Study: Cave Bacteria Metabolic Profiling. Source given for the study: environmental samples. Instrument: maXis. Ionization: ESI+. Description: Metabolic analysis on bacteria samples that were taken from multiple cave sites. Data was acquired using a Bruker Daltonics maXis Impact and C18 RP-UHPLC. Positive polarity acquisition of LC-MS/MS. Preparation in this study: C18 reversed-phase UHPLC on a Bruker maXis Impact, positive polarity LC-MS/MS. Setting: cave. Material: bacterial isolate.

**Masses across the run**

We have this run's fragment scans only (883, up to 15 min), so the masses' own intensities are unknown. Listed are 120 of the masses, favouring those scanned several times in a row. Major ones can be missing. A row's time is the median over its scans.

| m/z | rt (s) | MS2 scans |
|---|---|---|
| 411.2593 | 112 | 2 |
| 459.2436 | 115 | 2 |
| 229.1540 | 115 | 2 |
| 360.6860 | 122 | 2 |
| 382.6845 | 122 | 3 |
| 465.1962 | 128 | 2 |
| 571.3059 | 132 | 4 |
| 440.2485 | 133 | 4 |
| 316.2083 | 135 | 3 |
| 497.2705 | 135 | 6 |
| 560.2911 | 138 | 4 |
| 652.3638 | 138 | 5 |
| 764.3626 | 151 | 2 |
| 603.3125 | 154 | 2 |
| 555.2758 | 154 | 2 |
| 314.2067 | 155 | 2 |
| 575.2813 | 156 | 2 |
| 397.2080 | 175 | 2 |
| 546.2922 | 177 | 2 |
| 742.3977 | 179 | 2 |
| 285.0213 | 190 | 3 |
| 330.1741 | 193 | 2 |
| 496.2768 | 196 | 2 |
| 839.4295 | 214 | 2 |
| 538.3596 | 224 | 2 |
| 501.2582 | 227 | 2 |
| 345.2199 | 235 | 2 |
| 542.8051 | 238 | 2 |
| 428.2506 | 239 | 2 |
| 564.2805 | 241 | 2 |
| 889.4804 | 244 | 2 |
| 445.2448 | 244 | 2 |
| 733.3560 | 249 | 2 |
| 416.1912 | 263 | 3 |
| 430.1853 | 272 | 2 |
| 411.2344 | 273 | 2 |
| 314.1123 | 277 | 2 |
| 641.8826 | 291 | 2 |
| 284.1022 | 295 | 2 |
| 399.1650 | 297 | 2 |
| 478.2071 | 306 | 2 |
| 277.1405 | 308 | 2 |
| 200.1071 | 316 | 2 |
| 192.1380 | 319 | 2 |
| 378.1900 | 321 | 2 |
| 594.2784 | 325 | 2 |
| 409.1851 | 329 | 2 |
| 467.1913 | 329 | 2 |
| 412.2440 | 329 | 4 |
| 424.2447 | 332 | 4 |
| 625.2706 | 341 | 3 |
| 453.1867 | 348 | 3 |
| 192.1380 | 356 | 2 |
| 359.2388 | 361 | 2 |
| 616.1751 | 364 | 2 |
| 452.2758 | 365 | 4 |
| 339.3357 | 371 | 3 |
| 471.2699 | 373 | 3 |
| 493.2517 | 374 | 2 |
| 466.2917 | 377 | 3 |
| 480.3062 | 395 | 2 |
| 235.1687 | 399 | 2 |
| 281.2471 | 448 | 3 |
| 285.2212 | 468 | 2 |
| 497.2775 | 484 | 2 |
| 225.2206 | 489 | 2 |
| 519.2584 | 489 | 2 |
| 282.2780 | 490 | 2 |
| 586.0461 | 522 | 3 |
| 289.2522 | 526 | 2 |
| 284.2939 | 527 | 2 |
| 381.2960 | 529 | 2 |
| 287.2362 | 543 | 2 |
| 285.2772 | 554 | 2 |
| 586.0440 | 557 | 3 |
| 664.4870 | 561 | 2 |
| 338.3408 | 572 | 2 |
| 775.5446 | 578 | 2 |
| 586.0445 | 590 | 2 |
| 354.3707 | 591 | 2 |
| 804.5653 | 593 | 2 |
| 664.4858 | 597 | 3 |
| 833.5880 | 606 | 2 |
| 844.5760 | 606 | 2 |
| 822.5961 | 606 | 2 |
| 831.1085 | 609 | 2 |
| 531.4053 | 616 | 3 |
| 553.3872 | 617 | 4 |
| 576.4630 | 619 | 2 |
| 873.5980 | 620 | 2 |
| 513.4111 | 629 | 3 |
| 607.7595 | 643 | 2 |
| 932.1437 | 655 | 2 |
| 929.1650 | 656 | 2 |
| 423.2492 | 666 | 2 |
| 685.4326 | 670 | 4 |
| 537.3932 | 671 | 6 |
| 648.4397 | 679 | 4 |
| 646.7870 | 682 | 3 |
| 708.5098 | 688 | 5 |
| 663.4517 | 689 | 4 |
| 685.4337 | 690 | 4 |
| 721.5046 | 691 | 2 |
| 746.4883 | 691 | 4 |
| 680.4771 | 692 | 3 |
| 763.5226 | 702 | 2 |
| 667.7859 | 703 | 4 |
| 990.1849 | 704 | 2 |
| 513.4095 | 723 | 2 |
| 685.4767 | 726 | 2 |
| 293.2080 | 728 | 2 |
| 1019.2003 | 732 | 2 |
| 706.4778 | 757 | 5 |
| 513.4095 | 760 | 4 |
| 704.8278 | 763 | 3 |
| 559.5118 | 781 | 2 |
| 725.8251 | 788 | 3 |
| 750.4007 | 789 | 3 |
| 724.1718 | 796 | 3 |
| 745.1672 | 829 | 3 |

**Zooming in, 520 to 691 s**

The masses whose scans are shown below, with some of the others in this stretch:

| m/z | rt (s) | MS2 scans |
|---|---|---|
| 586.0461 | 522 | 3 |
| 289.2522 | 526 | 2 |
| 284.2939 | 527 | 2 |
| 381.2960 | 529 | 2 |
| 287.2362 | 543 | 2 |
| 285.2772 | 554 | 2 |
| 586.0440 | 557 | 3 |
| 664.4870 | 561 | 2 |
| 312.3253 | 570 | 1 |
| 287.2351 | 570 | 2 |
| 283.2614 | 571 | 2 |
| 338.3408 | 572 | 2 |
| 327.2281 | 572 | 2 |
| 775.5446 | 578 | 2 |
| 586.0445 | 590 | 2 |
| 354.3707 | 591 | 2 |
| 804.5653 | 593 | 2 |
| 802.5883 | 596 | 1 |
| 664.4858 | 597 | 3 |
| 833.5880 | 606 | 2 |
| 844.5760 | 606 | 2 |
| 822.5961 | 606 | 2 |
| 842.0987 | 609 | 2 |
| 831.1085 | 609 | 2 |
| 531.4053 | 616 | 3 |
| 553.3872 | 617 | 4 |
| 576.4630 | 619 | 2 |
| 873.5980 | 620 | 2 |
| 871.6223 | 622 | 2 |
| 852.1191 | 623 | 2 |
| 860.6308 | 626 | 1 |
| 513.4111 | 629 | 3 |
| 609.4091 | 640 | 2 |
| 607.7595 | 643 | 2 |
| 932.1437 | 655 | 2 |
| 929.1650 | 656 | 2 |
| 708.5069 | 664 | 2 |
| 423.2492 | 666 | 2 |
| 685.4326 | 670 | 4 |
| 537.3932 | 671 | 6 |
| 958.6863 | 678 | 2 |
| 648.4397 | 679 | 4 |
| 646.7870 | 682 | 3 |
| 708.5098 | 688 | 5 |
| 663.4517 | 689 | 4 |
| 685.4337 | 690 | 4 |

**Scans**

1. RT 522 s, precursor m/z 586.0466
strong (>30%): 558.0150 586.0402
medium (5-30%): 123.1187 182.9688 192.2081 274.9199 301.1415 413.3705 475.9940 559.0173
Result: Losses from the precursor: C2H4 to 558.0150. Fragments with one fitting formula: 123.1187 C9H15+.

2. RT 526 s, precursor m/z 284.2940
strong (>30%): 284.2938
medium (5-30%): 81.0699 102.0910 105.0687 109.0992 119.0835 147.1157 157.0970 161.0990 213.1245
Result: Tentative composition C18H38NO+.

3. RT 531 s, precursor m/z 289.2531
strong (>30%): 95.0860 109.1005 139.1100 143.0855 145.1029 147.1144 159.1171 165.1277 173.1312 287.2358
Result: Likely formula C20H32O ([M+H]+, ion C20H33O+).
Fragment ions:
m/z 95.0860 C7H11+
m/z 109.1005 C8H13+
m/z 139.1100 C9H15O+
m/z 143.0855 C11H11+
m/z 145.1029 C11H13+
m/z 159.1171 C12H15+
m/z 165.1277 C11H17O+
m/z 173.1312 C13H17+
Ranked candidates for C20H32O [M+H]+:
0.37 Ethylestrenol, CCC1(O)CCC2C3CCC4=CCCCC4C3CCC21C
0.03 isopimarinol, C=CC1(C)CCC2C(=CCC3C(C)(CO)CCCC23C)C1
0.03 CC1(C)CCCC2(C)C1CCC13C=C(CO)C(CCC12)C3
0.57 none of these

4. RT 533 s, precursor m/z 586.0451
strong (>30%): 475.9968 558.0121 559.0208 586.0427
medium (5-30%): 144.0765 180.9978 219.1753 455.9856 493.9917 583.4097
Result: Losses from the precursor: C2H4 to 558.0121. Candidate ion formulas, none certain: C15H23N3NaO16P2+ 0.14.

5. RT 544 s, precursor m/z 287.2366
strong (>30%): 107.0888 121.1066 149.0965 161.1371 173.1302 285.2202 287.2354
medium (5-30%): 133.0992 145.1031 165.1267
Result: The ion is C20H31O+. Much of the strong signal is not assigned to this ion.

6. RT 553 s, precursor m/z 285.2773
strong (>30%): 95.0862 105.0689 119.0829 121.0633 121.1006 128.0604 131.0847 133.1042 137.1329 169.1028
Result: Tentative composition C18H37O2+. A better scan would help confirm this. Much of the strong signal is not assigned to this ion.

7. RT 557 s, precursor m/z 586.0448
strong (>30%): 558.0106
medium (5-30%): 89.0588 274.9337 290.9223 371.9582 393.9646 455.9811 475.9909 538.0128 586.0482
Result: Losses from the precursor: C2H4 to 558.0106. Fragments with one fitting formula: 89.0588 C4H9O2+.

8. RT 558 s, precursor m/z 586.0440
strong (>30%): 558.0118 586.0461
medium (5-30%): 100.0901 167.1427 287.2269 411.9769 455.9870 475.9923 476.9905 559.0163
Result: Losses from the precursor: C2H4 to 558.0118. Candidate ion formulas, none certain: C15H23N3NaO16P2+ 0.10.

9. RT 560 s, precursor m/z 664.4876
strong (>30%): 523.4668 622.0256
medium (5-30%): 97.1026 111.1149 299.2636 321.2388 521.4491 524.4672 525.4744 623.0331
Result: Lipid: PE 30:0 (C35H70NO8P, [M+H]+). Only the total of carbons and double bonds is known.
Fragment ions:
m/z 97.1026 C7H13+

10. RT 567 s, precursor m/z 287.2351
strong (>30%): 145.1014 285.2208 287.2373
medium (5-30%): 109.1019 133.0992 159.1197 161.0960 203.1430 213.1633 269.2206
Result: Tentative composition C20H31O+.

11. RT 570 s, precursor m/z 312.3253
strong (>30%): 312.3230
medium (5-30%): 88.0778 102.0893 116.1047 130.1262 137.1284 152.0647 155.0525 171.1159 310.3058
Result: Tentative composition C20H42NO+. A better scan would help confirm this.

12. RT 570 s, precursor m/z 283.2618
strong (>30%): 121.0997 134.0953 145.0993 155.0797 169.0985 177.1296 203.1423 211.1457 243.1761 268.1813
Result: Tentative composition C18H35O2+. A better scan would help confirm this. Much of the strong signal is not assigned to this ion.

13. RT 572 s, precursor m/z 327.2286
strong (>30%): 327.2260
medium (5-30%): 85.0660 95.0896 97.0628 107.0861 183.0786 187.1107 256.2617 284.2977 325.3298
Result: The ion is C20H32NaO2+. This ion alone may not settle the call.

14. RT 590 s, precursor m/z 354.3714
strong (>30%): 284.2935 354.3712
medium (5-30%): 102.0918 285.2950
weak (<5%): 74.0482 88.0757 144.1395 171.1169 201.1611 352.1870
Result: Likely formula C23H47NO ([M+H]+, ion C23H48NO+).
Fragment ions:
m/z 88.0757 C4H10NO+
m/z 102.0918 C5H12NO+
m/z 144.1395 C8H18NO+
m/z 284.2935 C18H38NO+
m/z 354.3712 C23H48NO+ (precursor)
Ranked candidates for C23H47NO [M+H]+:
0.12 amylamine-C18:0, CCCCCCCCCCCCCCCCCC(=O)NCCCCC
0.10 N-(3-methylbutyl)octadecanamide, CCCCCCCCCCCCCCCCCC(=O)NCCC(C)C
0.78 none of these

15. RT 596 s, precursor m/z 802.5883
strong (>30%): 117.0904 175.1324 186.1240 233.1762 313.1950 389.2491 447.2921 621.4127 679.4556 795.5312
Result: Unknown.

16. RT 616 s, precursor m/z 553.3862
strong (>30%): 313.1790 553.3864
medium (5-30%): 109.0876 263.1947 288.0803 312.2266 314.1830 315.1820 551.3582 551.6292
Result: [M+Na]+ of C30H58O5S; probably CCCCCCCCCCCCOC(=O)CCSCCC(=O)OCCCCCCC(O)CCCCC or a near isomer. Likely class: Carboxylic acids and derivatives. This ion alone may not settle the call.
Fragment ions:
m/z 313.1790 C15H30NaO3S+
m/z 553.3864 C30H58NaO5S+ (precursor)

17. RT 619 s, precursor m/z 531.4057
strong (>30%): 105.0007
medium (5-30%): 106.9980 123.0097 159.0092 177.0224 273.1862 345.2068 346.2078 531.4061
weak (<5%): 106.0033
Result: Comes out with scan 16, and the two masses fit one molecule, C30H58O5S, as [M+Na]+ there and [M+H]+ here. C30H58O5S, [M+H]+: C(CC)CCC(O)CCCCCCOC(=O)CCSCCC(=O)OCCCCCCCCCCCC or an isomer (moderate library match). Branching and double-bond position are not determined by this spectrum.
Fragment ions:
m/z 105.0007 C3H5O2S+
m/z 123.0097 C3H7O3S+
m/z 177.0224 C6H9O4S+
m/z 345.2068 C18H33O4S+
m/z 531.4061 C30H59O5S+ (precursor)

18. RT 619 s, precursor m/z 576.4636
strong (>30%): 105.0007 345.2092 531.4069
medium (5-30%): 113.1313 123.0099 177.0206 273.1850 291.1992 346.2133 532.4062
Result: The ion is C32H66NO5S+. Likely class: Carboxylic acids and derivatives.
Fragment ions:
m/z 105.0007 C3H5O2S+
m/z 113.1313 C8H17+
m/z 123.0099 C3H7O3S+
m/z 177.0206 C6H9O4S+
m/z 273.1850 C18H25O2+
m/z 291.1992 C15H31O3S+
m/z 531.4069 C30H59O5S+
m/z 532.4062 C29H58NO5S+

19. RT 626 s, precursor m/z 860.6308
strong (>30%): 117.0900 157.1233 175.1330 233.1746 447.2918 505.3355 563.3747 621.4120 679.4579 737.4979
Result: Unknown.

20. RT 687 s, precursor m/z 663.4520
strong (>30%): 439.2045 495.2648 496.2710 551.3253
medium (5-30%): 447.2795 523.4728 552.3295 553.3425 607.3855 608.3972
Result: [M+H]+ of C42H63O4P. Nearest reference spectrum Tris(2,4-di-tert-butylphenyl)phosphate, CC(C)(C)c1ccc(OP(=O)(Oc2ccc(C(C)(C)C)cc2C(C)(C)C)Oc2ccc(C(C)(C)C)cc2C(C)(C)C)c(C(C)(C)C)c1; the fit is partial, so an isomer is as likely.
Fragment ions:
m/z 439.2045 C26H32O4P+
m/z 495.2648 C30H40O4P+
m/z 551.3253 C34H48O4P+

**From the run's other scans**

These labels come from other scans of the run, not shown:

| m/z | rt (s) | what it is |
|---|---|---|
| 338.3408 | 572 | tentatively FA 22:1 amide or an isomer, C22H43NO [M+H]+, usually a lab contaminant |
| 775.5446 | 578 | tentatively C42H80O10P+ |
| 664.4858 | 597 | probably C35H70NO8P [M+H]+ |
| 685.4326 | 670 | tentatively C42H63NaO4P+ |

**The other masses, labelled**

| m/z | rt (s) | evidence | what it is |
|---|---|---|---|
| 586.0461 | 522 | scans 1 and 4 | unknown |
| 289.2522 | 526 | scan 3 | probably C20H32O [M+H]+ |
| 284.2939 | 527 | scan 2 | tentatively C18H38NO+ |
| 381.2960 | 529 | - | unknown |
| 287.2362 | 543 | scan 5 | probably C20H31O+ (the spectrum may be mixed) |
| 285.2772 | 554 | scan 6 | tentatively C18H37O2+ (the spectrum may be mixed) |
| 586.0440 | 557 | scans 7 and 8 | unknown |
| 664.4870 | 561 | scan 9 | PE 30:0, C35H70NO8P [M+H]+ |
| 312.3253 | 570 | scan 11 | tentatively C20H42NO+ |
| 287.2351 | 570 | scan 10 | tentatively C20H31O+ |
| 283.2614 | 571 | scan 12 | tentatively C18H35O2+ (the spectrum may be mixed) |
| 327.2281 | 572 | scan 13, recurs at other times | probably C20H32NaO2+ (perhaps background, or a peak's tail) |
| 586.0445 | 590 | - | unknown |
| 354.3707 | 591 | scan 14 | probably C23H47NO [M+H]+ |
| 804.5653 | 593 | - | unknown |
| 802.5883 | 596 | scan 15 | unknown |
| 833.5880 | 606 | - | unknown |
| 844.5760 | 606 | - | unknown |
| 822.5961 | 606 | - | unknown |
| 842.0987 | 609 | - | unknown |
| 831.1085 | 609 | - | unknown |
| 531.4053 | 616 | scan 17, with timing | probably [M+H]+ of the molecule that gives 553.3872 (likely CCCCCCCCCCCCOC(=O)CCSCCC(=O)OCCCCCCC(O)CCCCC or an isomer), usually a lab contaminant |
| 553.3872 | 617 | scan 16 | likely CCCCCCCCCCCCOC(=O)CCSCCC(=O)OCCCCCCC(O)CCCCC or an isomer, C30H58O5S [M+Na]+, usually a lab contaminant |
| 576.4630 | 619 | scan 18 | C32H66NO5S+ |
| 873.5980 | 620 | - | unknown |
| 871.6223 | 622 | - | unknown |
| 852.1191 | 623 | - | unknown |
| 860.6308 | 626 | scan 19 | unknown |
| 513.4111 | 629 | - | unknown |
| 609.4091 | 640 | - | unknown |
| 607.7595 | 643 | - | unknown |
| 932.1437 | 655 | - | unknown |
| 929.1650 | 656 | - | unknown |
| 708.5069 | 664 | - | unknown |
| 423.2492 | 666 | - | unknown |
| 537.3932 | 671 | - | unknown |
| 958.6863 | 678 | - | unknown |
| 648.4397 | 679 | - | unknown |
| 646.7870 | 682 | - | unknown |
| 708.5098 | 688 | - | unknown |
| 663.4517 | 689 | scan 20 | tentatively Tris(2,4-di-tert-butylphenyl)phosphate or an isomer, C42H63O4P [M+H]+, usually a lab contaminant |
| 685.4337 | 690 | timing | probably [M+Na]+ of the molecule that gives 663.4517 (tentatively Tris(2,4-di-tert-butylphenyl)phosphate or an isomer), usually a lab contaminant |

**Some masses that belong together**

- At 617 s, 2 masses probably come from one molecule, likely CCCCCCCCCCCCOC(=O)CCSCCC(=O)OCCCCCCC(O)CCCCC or an isomer (C30H58O5S), usually a lab contaminant: 553.3872 [M+Na]+ and 531.4053 [M+H]+.
- At 689 s, 2 masses probably come from one molecule, tentatively Tris(2,4-di-tert-butylphenyl)phosphate or an isomer (C42H63O4P), usually a lab contaminant: 663.4517 [M+H]+ and 685.4337 [M+Na]+.